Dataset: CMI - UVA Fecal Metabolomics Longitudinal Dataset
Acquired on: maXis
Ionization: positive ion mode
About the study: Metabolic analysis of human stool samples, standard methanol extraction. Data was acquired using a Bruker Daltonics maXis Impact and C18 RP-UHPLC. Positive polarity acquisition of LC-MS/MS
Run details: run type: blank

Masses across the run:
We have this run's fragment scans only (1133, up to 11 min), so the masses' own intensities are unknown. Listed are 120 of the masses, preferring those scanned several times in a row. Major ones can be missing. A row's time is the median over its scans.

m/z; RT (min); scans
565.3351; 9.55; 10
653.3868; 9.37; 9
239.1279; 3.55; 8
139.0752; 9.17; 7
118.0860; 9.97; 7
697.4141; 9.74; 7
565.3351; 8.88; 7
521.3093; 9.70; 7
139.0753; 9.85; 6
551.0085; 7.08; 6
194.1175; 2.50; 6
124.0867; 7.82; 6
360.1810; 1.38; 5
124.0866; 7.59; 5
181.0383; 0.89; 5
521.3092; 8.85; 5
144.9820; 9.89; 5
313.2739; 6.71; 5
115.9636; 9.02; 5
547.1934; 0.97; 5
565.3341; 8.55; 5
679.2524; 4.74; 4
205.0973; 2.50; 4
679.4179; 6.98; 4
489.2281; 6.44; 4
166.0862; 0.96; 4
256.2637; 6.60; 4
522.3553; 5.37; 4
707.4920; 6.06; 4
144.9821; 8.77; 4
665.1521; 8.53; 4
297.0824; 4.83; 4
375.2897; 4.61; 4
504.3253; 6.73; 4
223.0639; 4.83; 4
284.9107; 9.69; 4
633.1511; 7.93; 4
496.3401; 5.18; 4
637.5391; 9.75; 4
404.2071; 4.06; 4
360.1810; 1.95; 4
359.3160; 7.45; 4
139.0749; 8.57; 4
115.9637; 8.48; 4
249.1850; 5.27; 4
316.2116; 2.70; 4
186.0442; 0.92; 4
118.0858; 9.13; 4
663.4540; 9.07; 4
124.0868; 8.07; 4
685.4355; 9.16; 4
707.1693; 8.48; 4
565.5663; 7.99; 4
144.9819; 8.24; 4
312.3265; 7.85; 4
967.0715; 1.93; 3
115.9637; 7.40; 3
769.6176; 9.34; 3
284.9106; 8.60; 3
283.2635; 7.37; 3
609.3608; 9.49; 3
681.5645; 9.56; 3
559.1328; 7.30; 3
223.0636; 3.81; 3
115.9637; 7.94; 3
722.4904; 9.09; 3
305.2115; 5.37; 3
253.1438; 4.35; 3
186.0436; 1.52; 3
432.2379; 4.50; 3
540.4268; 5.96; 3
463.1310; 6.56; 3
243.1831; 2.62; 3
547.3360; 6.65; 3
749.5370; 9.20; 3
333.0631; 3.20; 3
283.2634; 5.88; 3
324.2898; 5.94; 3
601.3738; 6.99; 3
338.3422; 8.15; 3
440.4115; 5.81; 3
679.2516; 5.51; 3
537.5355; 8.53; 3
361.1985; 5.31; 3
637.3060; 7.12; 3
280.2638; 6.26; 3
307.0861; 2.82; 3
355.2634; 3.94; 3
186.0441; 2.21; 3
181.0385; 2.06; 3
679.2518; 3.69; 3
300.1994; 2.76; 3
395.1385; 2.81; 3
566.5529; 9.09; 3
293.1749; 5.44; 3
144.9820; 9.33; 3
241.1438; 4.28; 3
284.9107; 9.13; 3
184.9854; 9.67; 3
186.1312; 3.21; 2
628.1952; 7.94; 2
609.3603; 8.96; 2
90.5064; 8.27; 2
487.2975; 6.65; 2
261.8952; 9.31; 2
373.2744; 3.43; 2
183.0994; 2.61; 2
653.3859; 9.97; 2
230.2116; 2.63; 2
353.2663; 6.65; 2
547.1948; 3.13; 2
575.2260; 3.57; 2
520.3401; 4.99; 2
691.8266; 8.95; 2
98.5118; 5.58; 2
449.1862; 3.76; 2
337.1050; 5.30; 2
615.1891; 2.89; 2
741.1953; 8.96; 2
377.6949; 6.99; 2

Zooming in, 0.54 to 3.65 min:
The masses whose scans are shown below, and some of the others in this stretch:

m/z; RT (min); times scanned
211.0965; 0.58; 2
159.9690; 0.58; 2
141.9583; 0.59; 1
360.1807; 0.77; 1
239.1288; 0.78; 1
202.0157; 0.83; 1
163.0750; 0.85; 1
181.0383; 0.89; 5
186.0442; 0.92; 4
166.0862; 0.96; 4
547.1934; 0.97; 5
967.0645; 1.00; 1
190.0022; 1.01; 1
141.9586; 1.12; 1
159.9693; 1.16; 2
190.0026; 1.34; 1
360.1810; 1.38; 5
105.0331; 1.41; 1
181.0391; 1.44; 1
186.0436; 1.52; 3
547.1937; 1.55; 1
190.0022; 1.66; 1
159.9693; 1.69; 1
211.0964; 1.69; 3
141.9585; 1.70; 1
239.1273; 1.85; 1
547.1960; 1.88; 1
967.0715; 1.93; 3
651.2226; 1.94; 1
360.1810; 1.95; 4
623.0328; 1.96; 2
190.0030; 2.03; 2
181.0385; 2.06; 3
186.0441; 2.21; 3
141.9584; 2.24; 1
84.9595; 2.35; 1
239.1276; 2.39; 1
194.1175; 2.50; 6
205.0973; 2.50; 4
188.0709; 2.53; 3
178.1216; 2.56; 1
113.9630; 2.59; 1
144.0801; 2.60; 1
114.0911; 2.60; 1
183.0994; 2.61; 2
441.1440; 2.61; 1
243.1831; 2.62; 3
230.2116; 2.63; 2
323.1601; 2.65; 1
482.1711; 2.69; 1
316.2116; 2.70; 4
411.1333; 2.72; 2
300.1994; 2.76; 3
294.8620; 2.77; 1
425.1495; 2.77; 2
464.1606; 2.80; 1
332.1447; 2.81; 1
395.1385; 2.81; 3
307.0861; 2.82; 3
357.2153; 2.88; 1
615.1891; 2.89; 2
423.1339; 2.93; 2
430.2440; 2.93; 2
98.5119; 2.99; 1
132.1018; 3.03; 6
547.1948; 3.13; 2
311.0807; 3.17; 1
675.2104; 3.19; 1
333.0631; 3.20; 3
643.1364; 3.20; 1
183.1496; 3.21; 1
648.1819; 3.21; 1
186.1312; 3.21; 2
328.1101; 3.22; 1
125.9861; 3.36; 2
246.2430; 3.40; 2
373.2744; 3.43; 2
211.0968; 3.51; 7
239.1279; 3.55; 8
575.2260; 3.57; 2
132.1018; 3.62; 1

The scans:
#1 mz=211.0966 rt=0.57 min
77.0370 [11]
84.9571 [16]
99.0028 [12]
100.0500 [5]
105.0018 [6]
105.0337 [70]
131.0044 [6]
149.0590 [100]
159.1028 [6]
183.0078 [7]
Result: Peaks explained: 149.0590 C9H9O2+, 105.0337 C7H5O+. C11H15O4+; most likely C11H14O4 as [M+H]+. No structure assigned. Confidence 0.98. Likely class: Benzene and substituted derivatives.
Candidates for C11H14O4 [M+H]+, with the chance of each: 2-(2-Hydroxyethoxy)ethyl benzoate, O=C(OCCOCCO)c1ccccc1, p=0.38; 2-(methoxymethoxy)ethyl benzoate, COCOCCOC(=O)c1ccccc1, p=0.20; none of these, p=0.42

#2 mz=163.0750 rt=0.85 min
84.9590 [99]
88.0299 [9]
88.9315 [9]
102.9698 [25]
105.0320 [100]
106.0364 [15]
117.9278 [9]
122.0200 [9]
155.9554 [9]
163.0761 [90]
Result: The ion is C10H11O2+. A better scan would help confirm this. Much of the strong signal is not assigned to this ion.

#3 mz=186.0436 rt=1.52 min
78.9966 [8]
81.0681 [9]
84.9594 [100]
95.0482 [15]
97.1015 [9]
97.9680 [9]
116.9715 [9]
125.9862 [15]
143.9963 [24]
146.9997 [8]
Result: Precursor loses C3H6 to 143.9963.

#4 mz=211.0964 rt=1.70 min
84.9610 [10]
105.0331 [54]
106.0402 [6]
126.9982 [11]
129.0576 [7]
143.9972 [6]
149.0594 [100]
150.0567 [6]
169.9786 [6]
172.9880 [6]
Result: Fragment formulas: 149.0594 C9H9O2+, 105.0331 C7H5O+. C11H15O4+; most likely C11H14O4 as [M+H]+. No structure assigned. Confidence 0.92.
Candidates for C11H14O4 [M+H]+, with the chance of each: 2-(2-Hydroxyethoxy)ethyl benzoate, O=C(OCCOCCO)c1ccccc1, p=0.32; 2-(methoxymethoxy)ethyl benzoate, COCOCCOC(=O)c1ccccc1, p=0.04; none of these, p=0.64

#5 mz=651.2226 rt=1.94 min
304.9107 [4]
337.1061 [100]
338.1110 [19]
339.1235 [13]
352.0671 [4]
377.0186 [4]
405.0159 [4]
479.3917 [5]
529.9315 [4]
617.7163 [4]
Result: Tentative composition C36H36NaO10+. A better scan would help confirm this. Confidence 0.78.

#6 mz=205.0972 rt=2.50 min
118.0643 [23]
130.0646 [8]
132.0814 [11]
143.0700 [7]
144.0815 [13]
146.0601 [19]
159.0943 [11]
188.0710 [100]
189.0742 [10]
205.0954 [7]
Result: Assigned product ions: 188.0710 C11H10NO2+, 146.0601 C9H8NO+, 118.0643 C8H8N+. [M+H]+ of C11H12N2O2. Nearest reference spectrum Tryptophan, NC(Cc1c[nH]c2ccccc12)C(=O)O; the fit is partial, so an isomer is as likely. The isomer O=C(O)CNCc1c[nH]c2ccccc12 fits about as well.

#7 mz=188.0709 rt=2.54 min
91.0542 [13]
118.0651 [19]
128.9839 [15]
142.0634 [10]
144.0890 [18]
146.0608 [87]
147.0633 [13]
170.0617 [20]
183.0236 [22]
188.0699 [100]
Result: Elutes with scan 6, and the two masses fit one molecule, C11H12N2O2, as [M+H]+ there and [M+H-NH3]+ here. That would make the ion C11H10NO2+.

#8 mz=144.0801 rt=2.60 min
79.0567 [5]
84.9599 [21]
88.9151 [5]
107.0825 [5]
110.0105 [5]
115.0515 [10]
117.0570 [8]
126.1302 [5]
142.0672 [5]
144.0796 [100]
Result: Tentative composition C10H10N+. A better scan would help confirm this.

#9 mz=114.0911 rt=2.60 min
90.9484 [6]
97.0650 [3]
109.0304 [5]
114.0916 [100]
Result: The ion is C6H12NO+.

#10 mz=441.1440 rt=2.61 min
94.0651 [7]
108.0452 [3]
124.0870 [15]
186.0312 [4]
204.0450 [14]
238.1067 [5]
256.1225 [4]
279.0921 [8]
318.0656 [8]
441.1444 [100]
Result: Fragments: 318.0656 C12H16NO7S+, 238.1067 C12H16NO4+, 124.0870 C6H10N3+, 108.0452 C6H6NO+, 94.0651 C6H8N+. Likely Cc1cc(C)nc(NS(=O)(=O)c2ccc(NC3OC(CO)C(O)C(O)C3O)cc2)n1 (C18H24N4O7S, [M+H]+). Confidence 0.71. Likely class: Benzene and substituted derivatives.
Candidates for C18H24N4O7S [M+H]+, with the chance of each: Cc1cc(C)nc(NS(=O)(=O)c2ccc(NC3OC(CO)C(O)C(O)C3O)cc2)n1, p=0.71; none of these, p=0.29

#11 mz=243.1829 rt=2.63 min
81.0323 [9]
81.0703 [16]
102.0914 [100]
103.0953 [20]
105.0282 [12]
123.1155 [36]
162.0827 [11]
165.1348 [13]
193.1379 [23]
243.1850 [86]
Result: Precursor loses C6H6 to 165.1348. Small ions: 81.0703 C6H9+.

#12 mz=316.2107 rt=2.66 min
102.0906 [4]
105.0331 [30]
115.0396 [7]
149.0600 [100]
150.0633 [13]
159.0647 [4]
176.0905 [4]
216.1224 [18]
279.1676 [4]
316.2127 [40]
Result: Peaks explained: 216.1224 C10H18NO4+, 149.0600 C9H9O2+, 115.0396 C5H7O3+, 105.0331 C7H5O+. Tentative composition C16H30NO5+. Confidence 0.66.

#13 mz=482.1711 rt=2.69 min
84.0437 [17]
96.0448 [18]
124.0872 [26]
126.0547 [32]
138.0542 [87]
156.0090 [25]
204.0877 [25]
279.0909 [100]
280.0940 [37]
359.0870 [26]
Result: Precursor loses C8H13NO5 to 279.0909. Small ions: 96.0448 C5H6NO+, 84.0437 C4H6NO+. Often a marker: 84.0437 (glutamate or glutamine fragment); isomers are possible.

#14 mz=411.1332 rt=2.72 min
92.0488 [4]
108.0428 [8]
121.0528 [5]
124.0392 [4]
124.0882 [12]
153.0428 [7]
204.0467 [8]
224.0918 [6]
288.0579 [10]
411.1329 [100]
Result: Small ions: 92.0488 C6H6N+.

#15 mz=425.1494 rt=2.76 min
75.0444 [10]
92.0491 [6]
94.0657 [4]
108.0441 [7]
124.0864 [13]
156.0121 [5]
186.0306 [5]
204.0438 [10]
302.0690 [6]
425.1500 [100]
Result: Fragments: 302.0690 C12H16NO6S+, 156.0121 C6H6NO2S+, 124.0864 C6H10N3+, 108.0441 C6H6NO+, 92.0491 C6H6N+, 75.0444 C3H7O2+. C18H25N4O6S+; most likely C18H24N4O6S as [M+H]+. No structure assigned. Confidence 0.85.
Candidates for C18H24N4O6S [M+H]+, with the chance of each: Cc1cc(C)nc(NS(=O)(=O)c2ccc(NC3OC(C)C(O)C(O)C3O)cc2)n1 (in silico), p=0.21; none of these, p=0.79

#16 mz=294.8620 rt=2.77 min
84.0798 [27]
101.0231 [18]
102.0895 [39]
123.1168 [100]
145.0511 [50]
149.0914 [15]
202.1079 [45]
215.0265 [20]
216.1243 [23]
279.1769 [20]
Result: Small ions: 84.0798 C5H10N+. Often a marker: 84.0798 (lysine or pipecolate immonium); isomers are possible.

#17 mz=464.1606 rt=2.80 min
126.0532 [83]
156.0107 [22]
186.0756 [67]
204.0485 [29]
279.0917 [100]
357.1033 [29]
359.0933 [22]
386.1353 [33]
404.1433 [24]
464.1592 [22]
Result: Assigned product ions: 279.0917 C12H15N4O2S+, 186.0756 C8H12NO4+. Tentative composition C20H26N5O6S+. Confidence 0.58.

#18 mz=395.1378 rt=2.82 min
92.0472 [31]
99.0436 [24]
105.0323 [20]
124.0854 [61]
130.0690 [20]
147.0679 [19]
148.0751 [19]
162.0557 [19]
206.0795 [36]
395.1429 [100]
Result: Not annotated.

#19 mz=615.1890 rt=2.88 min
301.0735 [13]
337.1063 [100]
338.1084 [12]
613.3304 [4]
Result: No confident match or formula.

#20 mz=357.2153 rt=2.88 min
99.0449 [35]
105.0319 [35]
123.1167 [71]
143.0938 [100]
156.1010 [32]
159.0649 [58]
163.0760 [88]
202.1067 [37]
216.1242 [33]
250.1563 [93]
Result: Small ions: 123.1167 C9H15+, 99.0449 C5H7O2+.

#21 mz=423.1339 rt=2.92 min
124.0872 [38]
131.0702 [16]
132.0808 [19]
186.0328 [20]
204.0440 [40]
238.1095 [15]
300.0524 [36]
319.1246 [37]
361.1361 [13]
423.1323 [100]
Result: Assigned ions: 132.0808 C9H10N+, 131.0702 C6H11O3+, 124.0872 C6H10N3+. C18H23N4O6S+; most likely C18H22N4O6S as [M+H]+. No structure assigned. Confidence 0.89. Likely class: Benzene and substituted derivatives.

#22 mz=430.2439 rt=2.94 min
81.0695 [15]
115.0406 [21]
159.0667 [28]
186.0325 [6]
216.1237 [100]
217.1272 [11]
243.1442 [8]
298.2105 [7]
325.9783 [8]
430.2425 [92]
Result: Likely COC(=O)CCC(=O)OCCN1C(C)(C)CC(OC(=O)CCC(=O)OC)CC1(C)C (C21H35NO8, [M+H]+). A better scan would help confirm this. Confidence 0.73.
Candidates for C21H35NO8 [M+H]+, with the chance of each: COC(=O)CCC(=O)OCCN1C(C)(C)CC(OC(=O)CCC(=O)OC)CC1(C)C, p=0.73; none of these, p=0.27

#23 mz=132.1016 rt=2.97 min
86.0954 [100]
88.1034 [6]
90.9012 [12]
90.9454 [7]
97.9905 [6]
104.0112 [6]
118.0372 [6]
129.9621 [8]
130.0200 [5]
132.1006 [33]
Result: C6H14NO2+; most likely C6H13NO2 as [M+H]+. No structure assigned. Confidence 0.97.
Candidates for C6H13NO2 [M+H]+, with the chance of each: Isoleucine, CCC(C)C(N)C(=O)O, p=0.19; Leucine, CC(C)CC(N)C(=O)O, p=0.05; none of these, p=0.76

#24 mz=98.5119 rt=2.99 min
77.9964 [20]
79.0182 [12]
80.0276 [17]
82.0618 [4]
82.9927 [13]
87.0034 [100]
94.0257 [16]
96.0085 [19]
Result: Unknown.

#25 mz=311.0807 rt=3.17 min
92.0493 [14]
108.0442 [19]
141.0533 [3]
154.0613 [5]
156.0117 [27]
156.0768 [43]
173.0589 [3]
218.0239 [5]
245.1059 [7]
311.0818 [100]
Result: [M+H]+, C12H14N4O4S, COc1cc(NS(=O)(=O)c2ccc(N)cc2)nc(OC)n1, Sulfadimethoxine [level 2] Alternative with the same formula: Sulfadoxine (COc1ncnc(NS(=O)(=O)c2ccc(N)cc2)c1OC).

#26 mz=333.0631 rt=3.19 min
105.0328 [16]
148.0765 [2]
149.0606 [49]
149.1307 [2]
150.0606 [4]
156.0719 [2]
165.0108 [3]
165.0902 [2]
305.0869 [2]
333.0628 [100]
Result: Elutes with scan 25, and the two masses fit one molecule, C12H14N4O4S, as [M+H]+ there and [M+Na]+ here. Likely Sulfadimethoxine, COc1cc(NS(=O)(=O)c2ccc(N)cc2)nc(OC)n1 (C12H14N4O4S, [M+Na]+). Confidence 0.71. Likely class: Benzene and substituted derivatives. This ion alone may not settle the call.

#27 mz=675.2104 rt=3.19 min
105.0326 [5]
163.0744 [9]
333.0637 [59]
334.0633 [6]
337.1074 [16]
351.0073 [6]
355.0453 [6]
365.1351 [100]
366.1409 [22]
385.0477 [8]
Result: Formula candidates: C24H39N2O20+, score 0.09.

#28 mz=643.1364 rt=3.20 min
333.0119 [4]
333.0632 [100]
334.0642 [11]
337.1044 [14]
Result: Elutes with scan 25, and together they fit one molecule, C12H14N4O4S, as [M+H]+ there and [2M+Na]+ here. The ion is then C24H28N8NaO8S2+.

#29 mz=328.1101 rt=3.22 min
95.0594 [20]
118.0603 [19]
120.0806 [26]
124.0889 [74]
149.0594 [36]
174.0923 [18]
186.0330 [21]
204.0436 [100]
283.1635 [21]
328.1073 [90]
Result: Formula candidates: C17H15FN3O3+, score 0.32. Small ions: 120.0806 C8H10N+. Often a marker: 120.0806 (phenylalanine immonium); isomers are possible.

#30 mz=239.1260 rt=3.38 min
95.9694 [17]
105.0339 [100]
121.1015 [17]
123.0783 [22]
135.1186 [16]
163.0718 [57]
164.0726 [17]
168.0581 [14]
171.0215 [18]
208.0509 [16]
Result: Tentative composition C11H20NaO4+. This ion alone may not settle the call.

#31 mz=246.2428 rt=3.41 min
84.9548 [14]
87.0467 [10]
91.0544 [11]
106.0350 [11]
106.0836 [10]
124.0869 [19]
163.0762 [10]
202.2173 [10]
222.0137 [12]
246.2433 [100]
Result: Tentative composition C14H32NO2+.

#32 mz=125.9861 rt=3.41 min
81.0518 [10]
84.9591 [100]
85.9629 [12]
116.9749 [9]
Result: Reads as inorganic or metal-containing ion. A better scan would help confirm this. Confidence 0.62.

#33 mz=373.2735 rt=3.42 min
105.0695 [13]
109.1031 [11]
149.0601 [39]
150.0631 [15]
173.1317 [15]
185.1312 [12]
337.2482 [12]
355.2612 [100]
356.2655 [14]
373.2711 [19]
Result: Fragment formulas: 355.2612 C24H35O2+, 173.1317 C13H17+, 149.0601 C9H9O2+, 105.0695 C8H9+. The ion is C24H37O3+. Confidence 0.98.

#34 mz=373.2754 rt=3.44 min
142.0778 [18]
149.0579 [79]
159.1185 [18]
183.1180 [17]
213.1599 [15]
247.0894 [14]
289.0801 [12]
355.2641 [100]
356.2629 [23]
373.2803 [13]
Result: Assigned product ions: 355.2641 C24H35O2+, 183.1180 C14H15+. Tentative composition C24H37O3+. Much of the strong signal is not assigned to this ion.

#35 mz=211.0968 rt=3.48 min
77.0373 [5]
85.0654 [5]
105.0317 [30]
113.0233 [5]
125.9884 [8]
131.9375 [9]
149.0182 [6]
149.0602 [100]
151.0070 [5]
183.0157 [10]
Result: Assigned ions: 149.0602 C9H9O2+, 113.0233 C5H5O3+, 85.0654 C5H9O+. C11H15O4+; most likely C11H14O4 as [M+H]+. No structure assigned. Confidence 0.85.
Candidates for C11H14O4 [M+H]+, with the chance of each: 2-(2-Hydroxyethoxy)ethyl benzoate, O=C(OCCOCCO)c1ccccc1, p=0.19; none of these, p=0.81

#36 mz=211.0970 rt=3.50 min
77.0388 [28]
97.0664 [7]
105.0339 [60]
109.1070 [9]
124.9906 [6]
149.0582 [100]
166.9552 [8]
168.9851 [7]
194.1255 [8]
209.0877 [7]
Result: Fragment formulas: 105.0339 C7H5O+, 77.0388 C6H5+. C11H15O4+; most likely C11H14O4 as [M+H]+. No structure assigned. Much of the strong signal is not assigned to this ion.

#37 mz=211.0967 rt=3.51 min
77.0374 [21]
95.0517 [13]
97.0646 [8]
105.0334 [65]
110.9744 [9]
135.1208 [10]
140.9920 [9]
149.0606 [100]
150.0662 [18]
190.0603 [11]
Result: C11H15O4+; most likely C11H14O4 as [M+H]+. No structure assigned. A better scan would help confirm this. Confidence 0.91.
Candidates for C11H14O4 [M+H]+, with the chance of each: 2-(2-Hydroxyethoxy)ethyl benzoate, O=C(OCCOCCO)c1ccccc1, p=0.41; 2-(methoxymethoxy)ethyl benzoate, COCOCCOC(=O)c1ccccc1, p=0.19; none of these, p=0.40

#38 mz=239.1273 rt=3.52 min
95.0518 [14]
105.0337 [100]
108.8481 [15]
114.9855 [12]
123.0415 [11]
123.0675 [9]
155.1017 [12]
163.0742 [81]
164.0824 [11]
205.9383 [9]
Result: The ion is C13H19O4+. A better scan would help confirm this.

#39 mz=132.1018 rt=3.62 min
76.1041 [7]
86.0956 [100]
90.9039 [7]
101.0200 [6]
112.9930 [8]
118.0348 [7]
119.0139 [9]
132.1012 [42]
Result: C6H14NO2+; most likely C6H13NO2 as [M+H]+. No structure assigned. Confidence 0.98.
Candidates for C6H13NO2 [M+H]+, with the chance of each: Isoleucine, CCC(C)C(N)C(=O)O, p=0.21; Leucine, CC(C)CC(N)C(=O)O, p=0.05; none of these, p=0.74

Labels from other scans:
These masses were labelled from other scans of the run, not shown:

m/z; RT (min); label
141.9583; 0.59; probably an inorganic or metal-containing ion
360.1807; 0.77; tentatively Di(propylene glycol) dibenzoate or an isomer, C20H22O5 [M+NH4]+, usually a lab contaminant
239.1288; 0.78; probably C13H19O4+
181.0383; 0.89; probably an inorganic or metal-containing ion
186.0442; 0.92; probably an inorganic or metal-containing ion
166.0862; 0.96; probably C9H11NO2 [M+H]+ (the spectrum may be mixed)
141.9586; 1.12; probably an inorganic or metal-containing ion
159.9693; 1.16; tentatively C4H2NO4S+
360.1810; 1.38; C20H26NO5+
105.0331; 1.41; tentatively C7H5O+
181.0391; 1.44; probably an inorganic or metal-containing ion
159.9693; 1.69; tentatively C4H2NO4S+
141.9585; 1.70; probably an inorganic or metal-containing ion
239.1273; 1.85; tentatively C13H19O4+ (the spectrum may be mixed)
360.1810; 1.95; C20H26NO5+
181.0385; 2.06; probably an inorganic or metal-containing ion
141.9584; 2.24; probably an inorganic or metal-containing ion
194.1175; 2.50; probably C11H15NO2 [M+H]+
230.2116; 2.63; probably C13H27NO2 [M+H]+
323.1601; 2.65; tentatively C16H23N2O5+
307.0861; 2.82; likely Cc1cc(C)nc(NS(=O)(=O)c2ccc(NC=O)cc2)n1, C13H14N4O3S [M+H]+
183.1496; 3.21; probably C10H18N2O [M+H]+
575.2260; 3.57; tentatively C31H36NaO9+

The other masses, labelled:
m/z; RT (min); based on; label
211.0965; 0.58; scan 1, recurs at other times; probably C11H14O4 [M+H]+ (perhaps background, or a peak's tail)
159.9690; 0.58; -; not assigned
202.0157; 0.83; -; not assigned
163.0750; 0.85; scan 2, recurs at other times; probably C10H11O2+ (the spectrum may be mixed) (perhaps background, or a peak's tail)
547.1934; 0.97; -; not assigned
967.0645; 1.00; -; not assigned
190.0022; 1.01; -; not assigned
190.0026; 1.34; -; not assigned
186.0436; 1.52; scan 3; not assigned
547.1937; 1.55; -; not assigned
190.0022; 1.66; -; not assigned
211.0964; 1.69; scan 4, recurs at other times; probably C11H14O4 [M+H]+ (perhaps background, or a peak's tail)
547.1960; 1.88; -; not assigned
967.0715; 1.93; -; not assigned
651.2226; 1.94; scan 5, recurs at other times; tentatively C36H36NaO10+ (perhaps background, or a peak's tail)
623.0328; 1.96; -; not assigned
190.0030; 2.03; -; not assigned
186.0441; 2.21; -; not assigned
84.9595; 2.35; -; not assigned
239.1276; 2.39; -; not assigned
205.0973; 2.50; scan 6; tentatively Tryptophan or an isomer, C11H12N2O2 [M+H]+
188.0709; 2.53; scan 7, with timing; probably [M+H-NH3]+ of the molecule that gives 205.0973 (tentatively Tryptophan or an isomer)
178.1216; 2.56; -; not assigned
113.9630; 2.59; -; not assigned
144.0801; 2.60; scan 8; tentatively C10H10N+
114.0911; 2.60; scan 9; probably C6H12NO+
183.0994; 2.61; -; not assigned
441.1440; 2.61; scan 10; likely Cc1cc(C)nc(NS(=O)(=O)c2ccc(NC3OC(CO)C(O)C(O)C3O)cc2)n1, C18H24N4O7S [M+H]+
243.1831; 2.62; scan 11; not assigned
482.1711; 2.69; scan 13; not assigned
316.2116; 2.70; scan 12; tentatively C16H30NO5+
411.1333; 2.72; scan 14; not assigned
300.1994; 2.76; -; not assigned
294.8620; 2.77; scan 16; not assigned
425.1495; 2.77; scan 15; probably C18H24N4O6S [M+H]+
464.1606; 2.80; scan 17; tentatively C20H26N5O6S+
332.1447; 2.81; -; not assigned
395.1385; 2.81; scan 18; not assigned
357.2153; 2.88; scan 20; not assigned
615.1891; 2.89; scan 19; not assigned
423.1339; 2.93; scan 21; probably C18H22N4O6S [M+H]+
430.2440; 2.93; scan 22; likely COC(=O)CCC(=O)OCCN1C(C)(C)CC(OC(=O)CCC(=O)OC)CC1(C)C, C21H35NO8 [M+H]+, usually a lab contaminant
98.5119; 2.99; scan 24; not assigned
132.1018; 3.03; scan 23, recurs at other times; probably C6H13NO2 [M+H]+ (perhaps background, or a peak's tail)
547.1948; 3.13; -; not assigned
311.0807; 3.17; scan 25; putatively Sulfadimethoxine or an isomer, C12H14N4O4S [M+H]+, often an added standard
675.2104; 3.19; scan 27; not assigned
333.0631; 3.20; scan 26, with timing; probably [M+Na]+ of the molecule that gives 311.0807 (putatively Sulfadimethoxine or an isomer), often an added standard
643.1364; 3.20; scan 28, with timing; probably [2M+Na]+ of the molecule that gives 311.0807 (putatively Sulfadimethoxine or an isomer), often an added standard
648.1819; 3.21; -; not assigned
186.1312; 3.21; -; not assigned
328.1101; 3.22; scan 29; not assigned
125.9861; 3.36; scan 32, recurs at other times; probably an inorganic or metal-containing ion (perhaps background, or a peak's tail)
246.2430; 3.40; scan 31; tentatively C14H32NO2+
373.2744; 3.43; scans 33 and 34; C24H37O3+
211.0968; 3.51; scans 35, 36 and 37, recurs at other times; probably C11H14O4 [M+H]+ (perhaps background, or a peak's tail)
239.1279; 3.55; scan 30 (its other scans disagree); tentatively C11H20NaO4+
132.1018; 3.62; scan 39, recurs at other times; probably C6H13NO2 [M+H]+ (perhaps background, or a peak's tail)

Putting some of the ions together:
- At 2.50 min, 2 masses probably come from one molecule, tentatively Tryptophan or an isomer (C11H12N2O2): 205.0973 [M+H]+ and 188.0709 [M+H-NH3]+.
- At 3.17 min, 3 masses probably come from one molecule, putatively Sulfadimethoxine or an isomer (C12H14N4O4S), often an added standard: 311.0807 [M+H]+, 333.0631 [M+Na]+ and 643.1364 [2M+Na]+.